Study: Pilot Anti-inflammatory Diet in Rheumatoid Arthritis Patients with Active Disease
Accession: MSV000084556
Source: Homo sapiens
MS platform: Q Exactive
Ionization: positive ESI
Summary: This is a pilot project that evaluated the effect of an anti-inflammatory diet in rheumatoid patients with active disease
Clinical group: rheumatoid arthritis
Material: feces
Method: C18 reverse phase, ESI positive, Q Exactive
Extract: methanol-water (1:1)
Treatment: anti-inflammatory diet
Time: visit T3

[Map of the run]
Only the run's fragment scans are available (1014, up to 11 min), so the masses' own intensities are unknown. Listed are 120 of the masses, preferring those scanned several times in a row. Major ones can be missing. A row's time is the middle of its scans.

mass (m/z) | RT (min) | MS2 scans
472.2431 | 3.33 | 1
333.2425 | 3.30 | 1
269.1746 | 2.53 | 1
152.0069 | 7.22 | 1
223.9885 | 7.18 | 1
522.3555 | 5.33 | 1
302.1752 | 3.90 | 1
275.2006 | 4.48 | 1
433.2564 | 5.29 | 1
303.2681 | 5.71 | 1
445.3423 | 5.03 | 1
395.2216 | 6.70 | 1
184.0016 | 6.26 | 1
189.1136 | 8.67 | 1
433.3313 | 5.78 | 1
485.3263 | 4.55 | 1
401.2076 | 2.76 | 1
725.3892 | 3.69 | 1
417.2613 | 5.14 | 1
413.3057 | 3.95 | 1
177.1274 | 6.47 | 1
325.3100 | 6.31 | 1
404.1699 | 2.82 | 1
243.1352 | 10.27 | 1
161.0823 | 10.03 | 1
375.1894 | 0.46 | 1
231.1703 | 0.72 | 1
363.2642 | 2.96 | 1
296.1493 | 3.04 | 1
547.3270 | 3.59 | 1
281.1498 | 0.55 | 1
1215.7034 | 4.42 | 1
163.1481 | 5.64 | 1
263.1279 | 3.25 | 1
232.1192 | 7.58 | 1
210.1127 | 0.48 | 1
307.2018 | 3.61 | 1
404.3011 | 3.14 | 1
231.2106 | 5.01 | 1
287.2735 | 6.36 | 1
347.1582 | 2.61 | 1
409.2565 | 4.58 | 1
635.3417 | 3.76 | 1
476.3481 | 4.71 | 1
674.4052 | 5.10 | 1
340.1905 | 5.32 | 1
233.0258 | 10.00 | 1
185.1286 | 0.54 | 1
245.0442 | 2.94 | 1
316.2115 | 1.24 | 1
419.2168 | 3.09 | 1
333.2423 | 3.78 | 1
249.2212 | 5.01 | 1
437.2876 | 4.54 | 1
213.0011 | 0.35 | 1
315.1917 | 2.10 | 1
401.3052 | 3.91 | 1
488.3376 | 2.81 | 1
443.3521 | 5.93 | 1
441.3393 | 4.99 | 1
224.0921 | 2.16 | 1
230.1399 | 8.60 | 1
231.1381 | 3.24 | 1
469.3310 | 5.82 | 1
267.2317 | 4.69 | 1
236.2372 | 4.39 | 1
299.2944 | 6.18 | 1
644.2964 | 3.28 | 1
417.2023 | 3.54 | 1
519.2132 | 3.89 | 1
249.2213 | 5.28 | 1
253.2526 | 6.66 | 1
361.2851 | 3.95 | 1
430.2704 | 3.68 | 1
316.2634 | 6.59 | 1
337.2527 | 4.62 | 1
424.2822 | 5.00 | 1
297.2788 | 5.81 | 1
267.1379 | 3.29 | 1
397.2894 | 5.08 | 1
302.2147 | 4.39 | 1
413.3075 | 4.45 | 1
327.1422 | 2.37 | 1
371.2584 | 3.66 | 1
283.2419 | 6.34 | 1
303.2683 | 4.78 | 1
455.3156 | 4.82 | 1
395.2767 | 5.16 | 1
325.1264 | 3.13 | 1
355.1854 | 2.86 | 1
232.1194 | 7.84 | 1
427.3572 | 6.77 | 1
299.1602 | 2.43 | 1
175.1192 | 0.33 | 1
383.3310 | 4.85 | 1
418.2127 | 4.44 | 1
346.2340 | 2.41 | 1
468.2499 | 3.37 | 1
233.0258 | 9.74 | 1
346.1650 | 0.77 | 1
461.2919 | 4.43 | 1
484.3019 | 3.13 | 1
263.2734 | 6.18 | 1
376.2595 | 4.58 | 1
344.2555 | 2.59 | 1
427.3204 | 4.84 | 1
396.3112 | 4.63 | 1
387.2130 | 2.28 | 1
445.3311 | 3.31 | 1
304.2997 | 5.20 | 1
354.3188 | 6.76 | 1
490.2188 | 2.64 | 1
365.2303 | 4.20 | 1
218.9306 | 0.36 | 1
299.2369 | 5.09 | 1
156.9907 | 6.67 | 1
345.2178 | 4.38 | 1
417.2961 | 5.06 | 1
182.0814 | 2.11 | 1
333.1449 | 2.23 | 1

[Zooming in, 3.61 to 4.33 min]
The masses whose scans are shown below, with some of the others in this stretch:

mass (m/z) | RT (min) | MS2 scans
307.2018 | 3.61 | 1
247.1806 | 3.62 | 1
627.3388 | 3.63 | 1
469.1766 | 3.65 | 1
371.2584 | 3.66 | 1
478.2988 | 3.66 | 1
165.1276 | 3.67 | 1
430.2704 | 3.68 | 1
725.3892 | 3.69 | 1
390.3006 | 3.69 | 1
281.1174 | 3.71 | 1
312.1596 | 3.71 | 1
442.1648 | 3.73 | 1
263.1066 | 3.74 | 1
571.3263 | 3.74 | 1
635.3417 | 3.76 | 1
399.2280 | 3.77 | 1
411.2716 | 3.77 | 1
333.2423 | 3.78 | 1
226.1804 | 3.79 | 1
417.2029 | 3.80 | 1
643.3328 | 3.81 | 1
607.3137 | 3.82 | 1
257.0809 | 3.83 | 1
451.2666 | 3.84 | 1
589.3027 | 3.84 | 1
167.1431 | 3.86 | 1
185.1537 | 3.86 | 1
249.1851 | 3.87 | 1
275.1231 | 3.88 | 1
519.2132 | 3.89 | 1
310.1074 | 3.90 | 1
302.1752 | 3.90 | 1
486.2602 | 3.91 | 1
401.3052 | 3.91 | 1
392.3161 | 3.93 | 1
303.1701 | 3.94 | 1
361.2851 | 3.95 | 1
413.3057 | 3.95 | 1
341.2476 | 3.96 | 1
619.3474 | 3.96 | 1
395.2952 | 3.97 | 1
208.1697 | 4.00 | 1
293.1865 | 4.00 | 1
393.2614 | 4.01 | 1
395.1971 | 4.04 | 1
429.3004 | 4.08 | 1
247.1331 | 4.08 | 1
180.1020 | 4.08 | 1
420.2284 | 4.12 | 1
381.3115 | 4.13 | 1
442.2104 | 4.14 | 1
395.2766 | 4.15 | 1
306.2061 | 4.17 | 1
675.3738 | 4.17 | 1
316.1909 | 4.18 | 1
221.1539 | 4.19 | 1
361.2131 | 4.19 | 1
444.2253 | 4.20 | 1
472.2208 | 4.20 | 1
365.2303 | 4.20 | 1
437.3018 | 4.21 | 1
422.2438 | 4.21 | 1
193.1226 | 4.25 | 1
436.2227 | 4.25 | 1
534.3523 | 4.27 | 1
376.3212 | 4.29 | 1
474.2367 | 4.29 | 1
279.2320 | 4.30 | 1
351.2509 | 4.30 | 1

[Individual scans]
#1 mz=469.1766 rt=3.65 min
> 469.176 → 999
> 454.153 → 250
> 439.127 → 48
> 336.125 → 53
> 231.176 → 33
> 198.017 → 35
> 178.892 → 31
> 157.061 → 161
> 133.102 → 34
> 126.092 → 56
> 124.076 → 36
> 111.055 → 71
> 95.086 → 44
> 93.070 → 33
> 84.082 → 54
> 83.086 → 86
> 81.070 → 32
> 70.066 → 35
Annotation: Fragments with one fitting formula: 157.061 C6H9N2O3+, 133.102 C10H13+, 126.092 C7H12NO+, 124.076 C7H10NO+, 111.055 C5H7N2O+, 95.086 C7H11+, 93.070 C7H9+, 84.082 C5H10N+, 83.086 C6H11+, 81.070 C6H9+. Ranked ion formulas (unconfirmed): C28H25N2O5+, score 0.19. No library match.

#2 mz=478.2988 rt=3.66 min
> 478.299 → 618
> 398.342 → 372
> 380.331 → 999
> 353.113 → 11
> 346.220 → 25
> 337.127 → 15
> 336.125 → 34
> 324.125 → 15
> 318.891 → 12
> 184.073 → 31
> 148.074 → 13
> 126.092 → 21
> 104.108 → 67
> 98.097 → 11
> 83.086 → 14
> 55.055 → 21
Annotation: Best ion formula, uncertain: C27H44NO4S+.
Peak assignments: 478.299 precursor; 398.342 C27H44NO+ (loss of SO3); 380.331 C27H42N+ (loss of H2O4S); 104.108 C5H14NO+

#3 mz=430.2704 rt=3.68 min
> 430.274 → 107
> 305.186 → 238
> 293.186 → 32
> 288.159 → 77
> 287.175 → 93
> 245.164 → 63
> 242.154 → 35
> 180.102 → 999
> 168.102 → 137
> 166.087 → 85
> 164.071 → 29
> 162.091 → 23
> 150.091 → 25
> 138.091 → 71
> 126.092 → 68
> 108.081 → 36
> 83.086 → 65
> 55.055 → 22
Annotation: The ion is C24H36N3O4+.
Peak assignments: 430.274 precursor; 305.186 C17H25N2O3+; 288.159 C17H22NO3+; 180.102 C10H14NO2+; 168.102 C9H14NO2+; 166.087 C9H12NO2+; 138.091 C8H12NO+; 126.092 C7H12NO+; 83.086 C6H11+

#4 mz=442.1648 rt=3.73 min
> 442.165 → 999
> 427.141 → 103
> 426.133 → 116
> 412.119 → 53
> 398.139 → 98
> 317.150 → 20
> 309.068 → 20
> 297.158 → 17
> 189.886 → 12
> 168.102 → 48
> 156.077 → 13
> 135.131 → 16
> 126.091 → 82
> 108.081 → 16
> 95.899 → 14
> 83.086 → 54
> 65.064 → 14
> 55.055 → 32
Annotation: Fragments with one fitting formula: 156.077 C6H10N3O2+, 126.091 C7H12NO+, 108.081 C7H10N+, 83.086 C6H11+. Ranked ion formulas (unconfirmed): C19H28N3O7S+, score 0.20. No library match.

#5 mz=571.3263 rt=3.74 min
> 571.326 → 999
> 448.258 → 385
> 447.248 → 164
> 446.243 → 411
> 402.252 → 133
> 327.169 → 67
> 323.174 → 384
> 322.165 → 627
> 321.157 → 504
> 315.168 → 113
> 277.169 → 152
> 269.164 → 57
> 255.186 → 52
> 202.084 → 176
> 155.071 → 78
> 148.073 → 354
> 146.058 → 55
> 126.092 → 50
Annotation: Best ion formula, uncertain: C32H44N4NaO4+.
Peak assignments: 571.326 precursor; 448.258 C25H35N3NaO3+; 446.243 C25H33N3NaO3+; 402.252 C24H33N3NaO+; 327.169 C17H24N2NaO3+; 323.174 C18H24N2NaO2+; 321.157 C15H21N4O4+; 315.168 C16H24N2NaO3+; 277.169 C17H22N2Na+; 269.164 C15H22N2NaO+; 255.186 C17H23N2+; 202.084 C10H13NNaO2+; 155.071 C8H11O3+; 148.073 C7H11NNaO+; 146.058 C7H9NNaO+; 126.092 C7H12NO+

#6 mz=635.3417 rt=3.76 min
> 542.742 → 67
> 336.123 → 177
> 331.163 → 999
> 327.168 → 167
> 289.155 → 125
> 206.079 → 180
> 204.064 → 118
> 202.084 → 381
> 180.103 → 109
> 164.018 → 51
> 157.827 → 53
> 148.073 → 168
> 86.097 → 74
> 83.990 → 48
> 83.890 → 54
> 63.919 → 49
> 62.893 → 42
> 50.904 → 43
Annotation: Likely formula C33H48N4O7 ([M+Na]+, ion C33H48N4NaO7+). A better scan would help confirm this.
Peak assignments: 289.155 C16H21N2O3+; 206.079 C9H13NNaO3+; 204.064 C9H11NNaO3+; 202.084 C10H13NNaO2+; 180.103 C10H14NO2+; 148.073 C7H11NNaO+; 86.097 C5H12N+

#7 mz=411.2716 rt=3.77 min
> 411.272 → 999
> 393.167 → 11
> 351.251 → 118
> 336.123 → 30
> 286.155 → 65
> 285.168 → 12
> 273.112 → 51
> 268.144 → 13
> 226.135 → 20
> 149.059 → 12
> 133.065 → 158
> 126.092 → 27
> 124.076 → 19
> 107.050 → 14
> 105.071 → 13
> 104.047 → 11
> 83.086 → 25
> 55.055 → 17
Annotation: Mass differences fit C2H4O2 to 351.251. Fragments with one fitting formula: 126.092 C7H12NO+, 124.076 C7H10NO+, 107.050 C7H7O+, 105.071 C8H9+, 83.086 C6H11+. No formula scored well. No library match.

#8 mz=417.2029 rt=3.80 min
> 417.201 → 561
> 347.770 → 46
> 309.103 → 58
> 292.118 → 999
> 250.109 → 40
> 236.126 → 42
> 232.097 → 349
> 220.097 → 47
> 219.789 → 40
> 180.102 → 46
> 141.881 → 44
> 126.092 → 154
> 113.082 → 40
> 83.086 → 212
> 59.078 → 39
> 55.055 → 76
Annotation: Fragments with one fitting formula: 126.092 C7H12NO+, 83.086 C6H11+. Ranked ion formulas (unconfirmed): C22H29N2O6+, score 0.21. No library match.

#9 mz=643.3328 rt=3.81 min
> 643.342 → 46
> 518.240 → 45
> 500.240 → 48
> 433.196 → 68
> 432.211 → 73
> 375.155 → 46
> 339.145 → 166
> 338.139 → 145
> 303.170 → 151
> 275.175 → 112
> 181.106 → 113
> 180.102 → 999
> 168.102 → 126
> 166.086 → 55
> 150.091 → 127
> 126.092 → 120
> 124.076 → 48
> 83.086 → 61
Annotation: Likely formula C33H46N4O9 ([M+H]+, ion C33H47N4O9+). A better scan would help confirm this.
Peak assignments: 643.342 precursor; 518.240 C27H36NO9+; 500.240 C26H34N3O7+; 338.139 C20H20NO4+; 275.175 C16H23N2O2+; 180.102 C10H14NO2+; 168.102 C9H14NO2+; 166.086 C9H12NO2+; 150.091 C9H12NO+; 126.092 C7H12NO+; 124.076 C7H10NO+; 83.086 C6H11+

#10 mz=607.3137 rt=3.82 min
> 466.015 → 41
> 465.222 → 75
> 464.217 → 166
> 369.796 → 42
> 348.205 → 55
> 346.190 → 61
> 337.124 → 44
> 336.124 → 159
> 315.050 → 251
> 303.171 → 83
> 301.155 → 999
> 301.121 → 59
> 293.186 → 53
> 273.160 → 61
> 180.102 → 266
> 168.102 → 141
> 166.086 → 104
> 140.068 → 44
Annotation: Likely formula C33H42N4O7 ([M+H]+, ion C33H43N4O7+).
Peak assignments: 336.124 C20H18NO4+; 315.050 C16H11O7+; 303.171 C17H23N2O3+; 301.155 C17H21N2O3+; 293.186 C16H25N2O3+; 273.160 C16H21N2O2+; 180.102 C10H14NO2+; 168.102 C9H14NO2+

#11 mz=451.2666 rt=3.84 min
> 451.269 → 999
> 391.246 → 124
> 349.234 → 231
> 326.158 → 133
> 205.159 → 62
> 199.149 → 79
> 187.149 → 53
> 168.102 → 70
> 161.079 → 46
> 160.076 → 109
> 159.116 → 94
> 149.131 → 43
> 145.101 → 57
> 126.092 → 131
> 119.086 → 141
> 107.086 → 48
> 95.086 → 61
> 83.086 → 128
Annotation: Mass differences fit C2H4O2 to 391.246. Fragments with one fitting formula: 168.102 C9H14NO2+, 160.076 C10H10NO+, 145.101 C11H13+, 126.092 C7H12NO+, 119.086 C9H11+, 107.086 C8H11+, 95.086 C7H11+, 83.086 C6H11+. No formula scored well. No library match.

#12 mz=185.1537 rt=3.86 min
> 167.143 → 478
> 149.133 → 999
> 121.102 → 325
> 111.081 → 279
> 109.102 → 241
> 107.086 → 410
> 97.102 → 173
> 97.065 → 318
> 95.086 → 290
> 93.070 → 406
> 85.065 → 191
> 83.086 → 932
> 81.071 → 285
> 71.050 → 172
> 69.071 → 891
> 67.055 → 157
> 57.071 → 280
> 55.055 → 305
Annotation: [M+H]+ of C11H20O2; probably delta-Undecalactone, CCCCCCC1CCCC(=O)O1 or a near isomer.
Peak assignments: 167.143 C11H19O+ (loss of H2O); 149.133 C11H17+ (loss of 2 H2O); 121.102 C9H13+; 111.081 C7H11O+ (loss of C4H10O); 109.102 C8H13+ (loss of C3H8O2); 107.086 C8H11+; 97.102 C7H13+ (loss of C4H8O2); 97.065 C6H9O+ (loss of C5H12O); 95.086 C7H11+ (loss of C4H10O2); 93.070 C7H9+; 85.065 C5H9O+; 83.086 C6H11+; 81.071 C6H9+; 71.050 C4H7O+; 69.071 C5H9+; 67.055 C5H7+; 57.071 C4H9+; 55.055 C4H7+
Candidates, with the chance of each: delta-Undecalactone, CCCCCCC1CCCC(=O)O1 as [M+H]+ 16%; 11-hydroxyundecanoic acid, O=C(O)CCCCCCCCCCO as [M+H-H2O]+ 6%; CCCCCCC1(C)CCC(=O)O1 as [M+H]+ 4%; not listed 74%

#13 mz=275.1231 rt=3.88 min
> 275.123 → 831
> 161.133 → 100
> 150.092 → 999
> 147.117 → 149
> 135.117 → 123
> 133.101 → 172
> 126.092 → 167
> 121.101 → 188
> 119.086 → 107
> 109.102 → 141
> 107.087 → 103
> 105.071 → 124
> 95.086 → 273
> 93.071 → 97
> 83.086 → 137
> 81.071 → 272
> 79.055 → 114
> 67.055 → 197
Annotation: Fragments with one fitting formula: 161.133 C12H17+, 150.092 C9H12NO+, 147.117 C11H15+, 135.117 C10H15+, 133.101 C10H13+, 126.092 C7H12NO+, 121.101 C9H13+, 119.086 C9H11+, 109.102 C8H13+, 95.086 C7H11+, 81.071 C6H9+. Ranked ion formulas (unconfirmed): C11H19N2O6+, score 0.11. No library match.

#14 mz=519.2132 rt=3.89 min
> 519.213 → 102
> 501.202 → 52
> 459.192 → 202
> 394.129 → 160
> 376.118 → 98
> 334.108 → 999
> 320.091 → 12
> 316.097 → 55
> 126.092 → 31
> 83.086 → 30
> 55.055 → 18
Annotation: Mass differences fit C2H4O2 to 459.192. Ranked ion formulas (unconfirmed): C29H31N2O7+, score 0.65. If right, neutral C29H30N2O7, [M+H]+. If C29H31N2O7+: assigned product ions: 501.202 C29H29N2O6+, 459.192 C27H27N2O5+, 394.129 C22H20NO6+, 376.118 C22H18NO5+, 334.108 C20H16NO4+, 316.097 C20H14NO3+. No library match.

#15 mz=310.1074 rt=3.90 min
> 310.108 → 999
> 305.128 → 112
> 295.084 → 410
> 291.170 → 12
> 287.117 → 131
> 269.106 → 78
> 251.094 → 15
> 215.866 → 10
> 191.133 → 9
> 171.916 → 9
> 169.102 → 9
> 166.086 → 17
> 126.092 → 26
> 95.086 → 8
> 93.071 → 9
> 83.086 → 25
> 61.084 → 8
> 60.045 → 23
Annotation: Best ion formula, uncertain: C18H16NO4+.
Peak assignments: 310.108 precursor; 295.084 C17H13NO4+•; 269.106 C16H15NO3+•; 60.045 C2H6NO+

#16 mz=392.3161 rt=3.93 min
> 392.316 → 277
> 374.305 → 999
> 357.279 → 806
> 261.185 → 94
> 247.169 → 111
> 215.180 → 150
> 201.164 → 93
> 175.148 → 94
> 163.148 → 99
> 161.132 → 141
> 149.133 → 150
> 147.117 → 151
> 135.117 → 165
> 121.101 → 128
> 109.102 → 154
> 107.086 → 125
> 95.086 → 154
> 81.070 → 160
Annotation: Tentatively CC(CCC(=O)O)C1CCC2C3C(O)CC4CC(N)CCC4(C)C3CCC12C or a related isomer (C24H41NO3, [M+H]+). Class: Steroids and steroid derivatives.
Peak assignments: 392.316 precursor; 374.305 C24H40NO2+ (loss of H2O); 357.279 C24H37O2+ (loss of H2O + NH3); 261.185 C17H25O2+; 247.169 C16H23O2+; 215.180 C16H23+; 201.164 C15H21+; 175.148 C13H19+; 163.148 C12H19+; 161.132 C12H17+; 149.133 C11H17+; 147.117 C11H15+; 135.117 C10H15+; 121.101 C9H13+; 109.102 C8H13+; 107.086 C8H11+; 95.086 C7H11+; 81.070 C6H9+
Candidates for C24H41NO3 [M+H]+, with the chance of each: CC(CCC(=O)O)C1CCC2C3C(O)CC4CC(N)CCC4(C)C3CCC12C 12%; CC(CCC(=O)O)C1CCC2C3CCC4CC(N)CCC4(C)C3CC(O)C12C 8%; not listed 80%

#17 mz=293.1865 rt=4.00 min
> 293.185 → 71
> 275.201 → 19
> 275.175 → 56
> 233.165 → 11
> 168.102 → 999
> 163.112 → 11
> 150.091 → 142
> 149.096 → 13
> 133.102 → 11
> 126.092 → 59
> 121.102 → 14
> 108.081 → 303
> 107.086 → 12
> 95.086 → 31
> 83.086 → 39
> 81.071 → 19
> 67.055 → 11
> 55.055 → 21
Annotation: The ion is C16H25N2O3+.
Peak assignments: 293.185 precursor; 168.102 C9H14NO2+; 150.091 C9H12NO+; 126.092 C7H12NO+; 108.081 C7H10N+

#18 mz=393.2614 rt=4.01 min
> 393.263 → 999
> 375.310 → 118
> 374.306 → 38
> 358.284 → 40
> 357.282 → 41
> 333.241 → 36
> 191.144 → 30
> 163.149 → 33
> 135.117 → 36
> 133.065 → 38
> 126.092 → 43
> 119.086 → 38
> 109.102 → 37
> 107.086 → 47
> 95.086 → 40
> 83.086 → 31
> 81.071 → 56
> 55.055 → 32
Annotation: Mass differences fit C2H4O2 to 333.241. Fragments with one fitting formula: 163.149 C12H19+, 135.117 C10H15+, 126.092 C7H12NO+, 109.102 C8H13+, 107.086 C8H11+, 83.086 C6H11+, 81.071 C6H9+. No formula scored well. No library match.

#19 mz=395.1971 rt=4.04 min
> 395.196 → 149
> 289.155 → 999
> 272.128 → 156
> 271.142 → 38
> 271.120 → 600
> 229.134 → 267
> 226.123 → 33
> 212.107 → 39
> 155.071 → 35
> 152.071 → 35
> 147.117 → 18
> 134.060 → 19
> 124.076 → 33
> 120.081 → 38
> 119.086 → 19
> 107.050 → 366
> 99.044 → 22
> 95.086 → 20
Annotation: Likely formula C23H26N2O4 ([M+H]+, ion C23H27N2O4+).
Peak assignments: 395.196 precursor; 289.155 C16H21N2O3+; 272.128 C16H18NO3+; 229.134 C14H17N2O+; 107.050 C7H7O+

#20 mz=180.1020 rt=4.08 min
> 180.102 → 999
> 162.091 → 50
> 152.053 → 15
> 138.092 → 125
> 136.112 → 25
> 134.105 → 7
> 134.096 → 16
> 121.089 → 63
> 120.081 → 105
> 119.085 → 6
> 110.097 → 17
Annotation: The ion is C10H14NO2+.
Peak assignments: 180.102 precursor; 138.092 C8H12NO+ (loss of C2H2O); 136.112 C9H14N+ (loss of CO2); 134.096 C9H12N+ (loss of CH2O2); 121.089 C8H11N+•; 120.081 C8H10N+ (loss of C2H4O2); 119.085 C9H11+ (loss of CH3NO2); 110.097 C7H12N+ (loss of C3H2O2)

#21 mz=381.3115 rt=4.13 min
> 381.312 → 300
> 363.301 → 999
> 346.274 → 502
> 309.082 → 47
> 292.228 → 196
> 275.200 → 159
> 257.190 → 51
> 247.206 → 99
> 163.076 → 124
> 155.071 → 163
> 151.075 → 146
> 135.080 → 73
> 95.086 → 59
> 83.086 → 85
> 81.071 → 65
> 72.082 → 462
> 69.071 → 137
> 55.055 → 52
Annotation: Likely formula C22H40N2O3 ([M+H]+, ion C22H41N2O3+).
Peak assignments: 381.312 precursor; 363.301 C22H39N2O2+ (loss of H2O); 346.274 C22H36NO2+ (loss of H2O + NH3); 292.228 C18H30NO2+ (loss of C4H11NO); 247.206 C17H27O+; 163.076 C10H11O2+; 155.071 C8H11O3+; 151.075 C9H11O2+; 135.080 C9H11O+; 95.086 C7H11+; 83.086 C6H11+; 81.071 C6H9+; 72.082 C4H10N+; 69.071 C5H9+; 55.055 C4H7+

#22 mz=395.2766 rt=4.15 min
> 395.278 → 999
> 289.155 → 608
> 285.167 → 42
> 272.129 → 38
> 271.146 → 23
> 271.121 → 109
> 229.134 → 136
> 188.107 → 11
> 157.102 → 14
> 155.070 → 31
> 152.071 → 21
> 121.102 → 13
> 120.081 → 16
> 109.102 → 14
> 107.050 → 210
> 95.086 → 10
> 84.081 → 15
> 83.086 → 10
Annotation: Fragments with one fitting formula: 155.070 C8H11O3+, 107.050 C7H7O+. No formula scored well. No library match.

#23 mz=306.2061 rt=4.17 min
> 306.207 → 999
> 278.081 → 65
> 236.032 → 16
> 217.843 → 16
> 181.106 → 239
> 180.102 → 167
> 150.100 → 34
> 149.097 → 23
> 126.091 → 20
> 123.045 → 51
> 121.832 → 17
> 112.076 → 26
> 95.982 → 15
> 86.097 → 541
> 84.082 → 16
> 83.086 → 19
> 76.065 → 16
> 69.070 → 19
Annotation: Best ion formula, uncertain: C18H28NO3+. This ion alone may not settle the call.
Peak assignments: 306.207 precursor; 180.102 C10H14NO2+; 149.097 C10H13O+; 123.045 C7H7O2+

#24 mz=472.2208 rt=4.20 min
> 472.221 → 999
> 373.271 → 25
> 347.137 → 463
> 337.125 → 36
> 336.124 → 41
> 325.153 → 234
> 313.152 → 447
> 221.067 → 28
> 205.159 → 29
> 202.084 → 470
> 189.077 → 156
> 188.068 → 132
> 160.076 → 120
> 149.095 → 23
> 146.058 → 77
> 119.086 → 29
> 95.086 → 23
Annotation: Best ion formula, uncertain: C26H31N3NaO4+.
Peak assignments: 472.221 precursor; 347.137 C19H20N2NaO3+; 336.124 C20H18NO4+; 325.153 C17H22N2NaO3+; 313.152 C16H22N2NaO3+; 205.159 C14H21O+; 202.084 C10H13NNaO2+; 189.077 C9H12NNaO2+•; 160.076 C10H10NO+; 146.058 C7H9NNaO+; 119.086 C9H11+; 95.086 C7H11+

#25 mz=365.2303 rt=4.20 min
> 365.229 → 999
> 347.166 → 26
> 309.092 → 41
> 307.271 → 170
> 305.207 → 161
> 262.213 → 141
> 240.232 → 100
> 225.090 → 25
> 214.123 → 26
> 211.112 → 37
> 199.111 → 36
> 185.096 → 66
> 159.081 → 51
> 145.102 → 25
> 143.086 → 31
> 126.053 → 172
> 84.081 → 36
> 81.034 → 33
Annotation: Fragments with one fitting formula: 143.086 C11H11+, 84.081 C5H10N+, 81.034 C5H5O+. No formula scored well. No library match.

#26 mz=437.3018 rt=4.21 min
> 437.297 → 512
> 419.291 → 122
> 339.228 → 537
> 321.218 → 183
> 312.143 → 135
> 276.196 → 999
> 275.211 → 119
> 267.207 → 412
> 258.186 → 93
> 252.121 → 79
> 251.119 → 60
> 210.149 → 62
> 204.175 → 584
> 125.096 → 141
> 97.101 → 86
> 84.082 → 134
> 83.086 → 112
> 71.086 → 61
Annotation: Ranked ion formulas (unconfirmed): C24H41N2O5+, score 0.87. If right, neutral C24H40N2O5, [M+H]+. If C24H41N2O5+: fragments: 419.291 C24H39N2O4+, 339.228 C18H31N2O4+, 321.218 C18H29N2O3+, 276.196 C17H26NO2+, 267.207 C15H27N2O2+, 258.186 C17H24NO+, 210.149 C12H20NO2+, 204.175 C14H22N+, 125.096 C8H13O+, 97.101 C7H13+, 84.082 C5H10N+, 83.086 C6H11+, 71.086 C5H11+. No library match.

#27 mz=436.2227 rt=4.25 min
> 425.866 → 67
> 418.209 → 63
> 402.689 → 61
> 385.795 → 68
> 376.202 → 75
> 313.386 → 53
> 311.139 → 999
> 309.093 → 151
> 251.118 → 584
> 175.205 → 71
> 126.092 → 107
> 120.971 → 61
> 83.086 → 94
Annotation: Best ion formula, uncertain: C25H30N3O4+.
Peak assignments: 376.202 C23H26N3O2+ (loss of C2H4O2); 311.139 C18H19N2O3+; 251.118 C16H15N2O+; 126.092 C7H12NO+; 83.086 C6H11+

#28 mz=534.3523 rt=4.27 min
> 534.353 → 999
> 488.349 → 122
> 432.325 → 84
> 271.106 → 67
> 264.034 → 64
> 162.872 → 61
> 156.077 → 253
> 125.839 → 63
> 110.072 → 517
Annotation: Mass differences fit CH2O2 to 488.349. Fragments with one fitting formula: 156.077 C6H10N3O2+, 110.072 C5H8N3+. Ranked ion formulas (unconfirmed): C29H48N3O6+, score 0.15. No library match.

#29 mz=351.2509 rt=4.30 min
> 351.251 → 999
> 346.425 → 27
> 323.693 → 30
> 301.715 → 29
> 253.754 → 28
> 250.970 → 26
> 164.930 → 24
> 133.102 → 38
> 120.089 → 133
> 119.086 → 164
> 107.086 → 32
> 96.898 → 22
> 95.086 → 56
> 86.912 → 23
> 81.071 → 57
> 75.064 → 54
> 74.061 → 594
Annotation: Fragments with one fitting formula: 133.102 C10H13+, 119.086 C9H11+, 107.086 C8H11+, 95.086 C7H11+, 81.071 C6H9+, 74.061 C3H8NO+. No formula scored well. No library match.

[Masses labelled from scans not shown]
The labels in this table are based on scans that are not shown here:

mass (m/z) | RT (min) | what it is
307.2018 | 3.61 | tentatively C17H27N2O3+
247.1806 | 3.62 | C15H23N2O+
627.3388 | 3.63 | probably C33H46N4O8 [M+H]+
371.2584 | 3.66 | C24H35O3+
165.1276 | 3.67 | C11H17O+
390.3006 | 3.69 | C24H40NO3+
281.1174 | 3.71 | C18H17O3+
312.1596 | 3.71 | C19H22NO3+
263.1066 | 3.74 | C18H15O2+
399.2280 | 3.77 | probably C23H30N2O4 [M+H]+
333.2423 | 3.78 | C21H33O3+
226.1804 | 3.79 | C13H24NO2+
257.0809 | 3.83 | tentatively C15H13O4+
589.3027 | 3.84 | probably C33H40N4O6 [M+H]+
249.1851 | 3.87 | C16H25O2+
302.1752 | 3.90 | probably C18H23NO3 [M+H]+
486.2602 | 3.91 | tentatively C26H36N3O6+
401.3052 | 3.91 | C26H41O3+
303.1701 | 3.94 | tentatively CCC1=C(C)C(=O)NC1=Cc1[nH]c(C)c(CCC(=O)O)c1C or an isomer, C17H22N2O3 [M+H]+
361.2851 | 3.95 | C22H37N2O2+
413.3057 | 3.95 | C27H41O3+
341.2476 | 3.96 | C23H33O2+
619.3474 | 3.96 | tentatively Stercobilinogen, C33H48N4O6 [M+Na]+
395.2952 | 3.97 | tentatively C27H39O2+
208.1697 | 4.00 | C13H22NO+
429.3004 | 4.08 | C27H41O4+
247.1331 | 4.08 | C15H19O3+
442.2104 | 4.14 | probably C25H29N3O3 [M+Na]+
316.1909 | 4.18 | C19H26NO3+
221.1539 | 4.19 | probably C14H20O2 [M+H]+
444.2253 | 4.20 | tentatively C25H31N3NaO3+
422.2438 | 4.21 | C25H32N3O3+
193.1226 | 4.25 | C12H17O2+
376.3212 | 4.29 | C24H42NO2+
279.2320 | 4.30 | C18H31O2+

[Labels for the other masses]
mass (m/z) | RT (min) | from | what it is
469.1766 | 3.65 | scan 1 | not assigned
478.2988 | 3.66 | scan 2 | tentatively C27H44NO4S+
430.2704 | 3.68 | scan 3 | C24H36N3O4+
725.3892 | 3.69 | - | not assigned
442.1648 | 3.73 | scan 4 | not assigned
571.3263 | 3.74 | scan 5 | tentatively C32H44N4NaO4+
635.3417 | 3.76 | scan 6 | probably C33H48N4O7 [M+Na]+
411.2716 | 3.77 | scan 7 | not assigned
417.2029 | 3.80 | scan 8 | not assigned
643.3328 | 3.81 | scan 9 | probably C33H46N4O9 [M+H]+
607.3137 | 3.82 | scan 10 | probably C33H42N4O7 [M+H]+
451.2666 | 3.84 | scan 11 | not assigned
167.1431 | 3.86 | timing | probably [M+H-H2O]+ of the molecule that gives 185.1537 (likely delta-Undecalactone or an isomer)
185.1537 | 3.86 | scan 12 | likely delta-Undecalactone or an isomer, C11H20O2 [M+H]+
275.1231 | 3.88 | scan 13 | not assigned
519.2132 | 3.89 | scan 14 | not assigned
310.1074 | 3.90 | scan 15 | tentatively C18H16NO4+
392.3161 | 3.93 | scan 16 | tentatively CC(CCC(=O)O)C1CCC2C3C(O)CC4CC(N)CCC4(C)C3CCC12C or an isomer, C24H41NO3 [M+H]+
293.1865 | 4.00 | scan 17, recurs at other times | C16H25N2O3+ (perhaps background, or a peak's tail)
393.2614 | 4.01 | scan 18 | not assigned
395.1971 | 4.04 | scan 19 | probably C23H26N2O4 [M+H]+
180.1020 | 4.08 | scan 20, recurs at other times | C10H14NO2+ (perhaps background, or a peak's tail)
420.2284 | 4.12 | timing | probably [M+H]+ of the molecule that gives 442.2104 (C25H29N3O3)
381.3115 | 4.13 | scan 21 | probably C22H40N2O3 [M+H]+
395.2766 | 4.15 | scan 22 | not assigned
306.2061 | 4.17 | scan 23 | tentatively C18H28NO3+
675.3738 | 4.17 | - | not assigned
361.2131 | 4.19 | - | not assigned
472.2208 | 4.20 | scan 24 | tentatively C26H31N3NaO4+
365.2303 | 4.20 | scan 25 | not assigned
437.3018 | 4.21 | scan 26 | not assigned
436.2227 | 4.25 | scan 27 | tentatively C25H30N3O4+
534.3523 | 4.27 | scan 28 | not assigned
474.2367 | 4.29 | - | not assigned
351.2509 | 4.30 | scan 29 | not assigned

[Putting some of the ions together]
- At 3.86 min, 2 masses probably come from one molecule, likely delta-Undecalactone or an isomer (C11H20O2): 185.1537 [M+H]+ and 167.1431 [M+H-H2O]+.
- At 4.14 min, 2 masses probably come from one molecule, C25H29N3O3: 442.2104 [M+Na]+ and 420.2284 [M+H]+.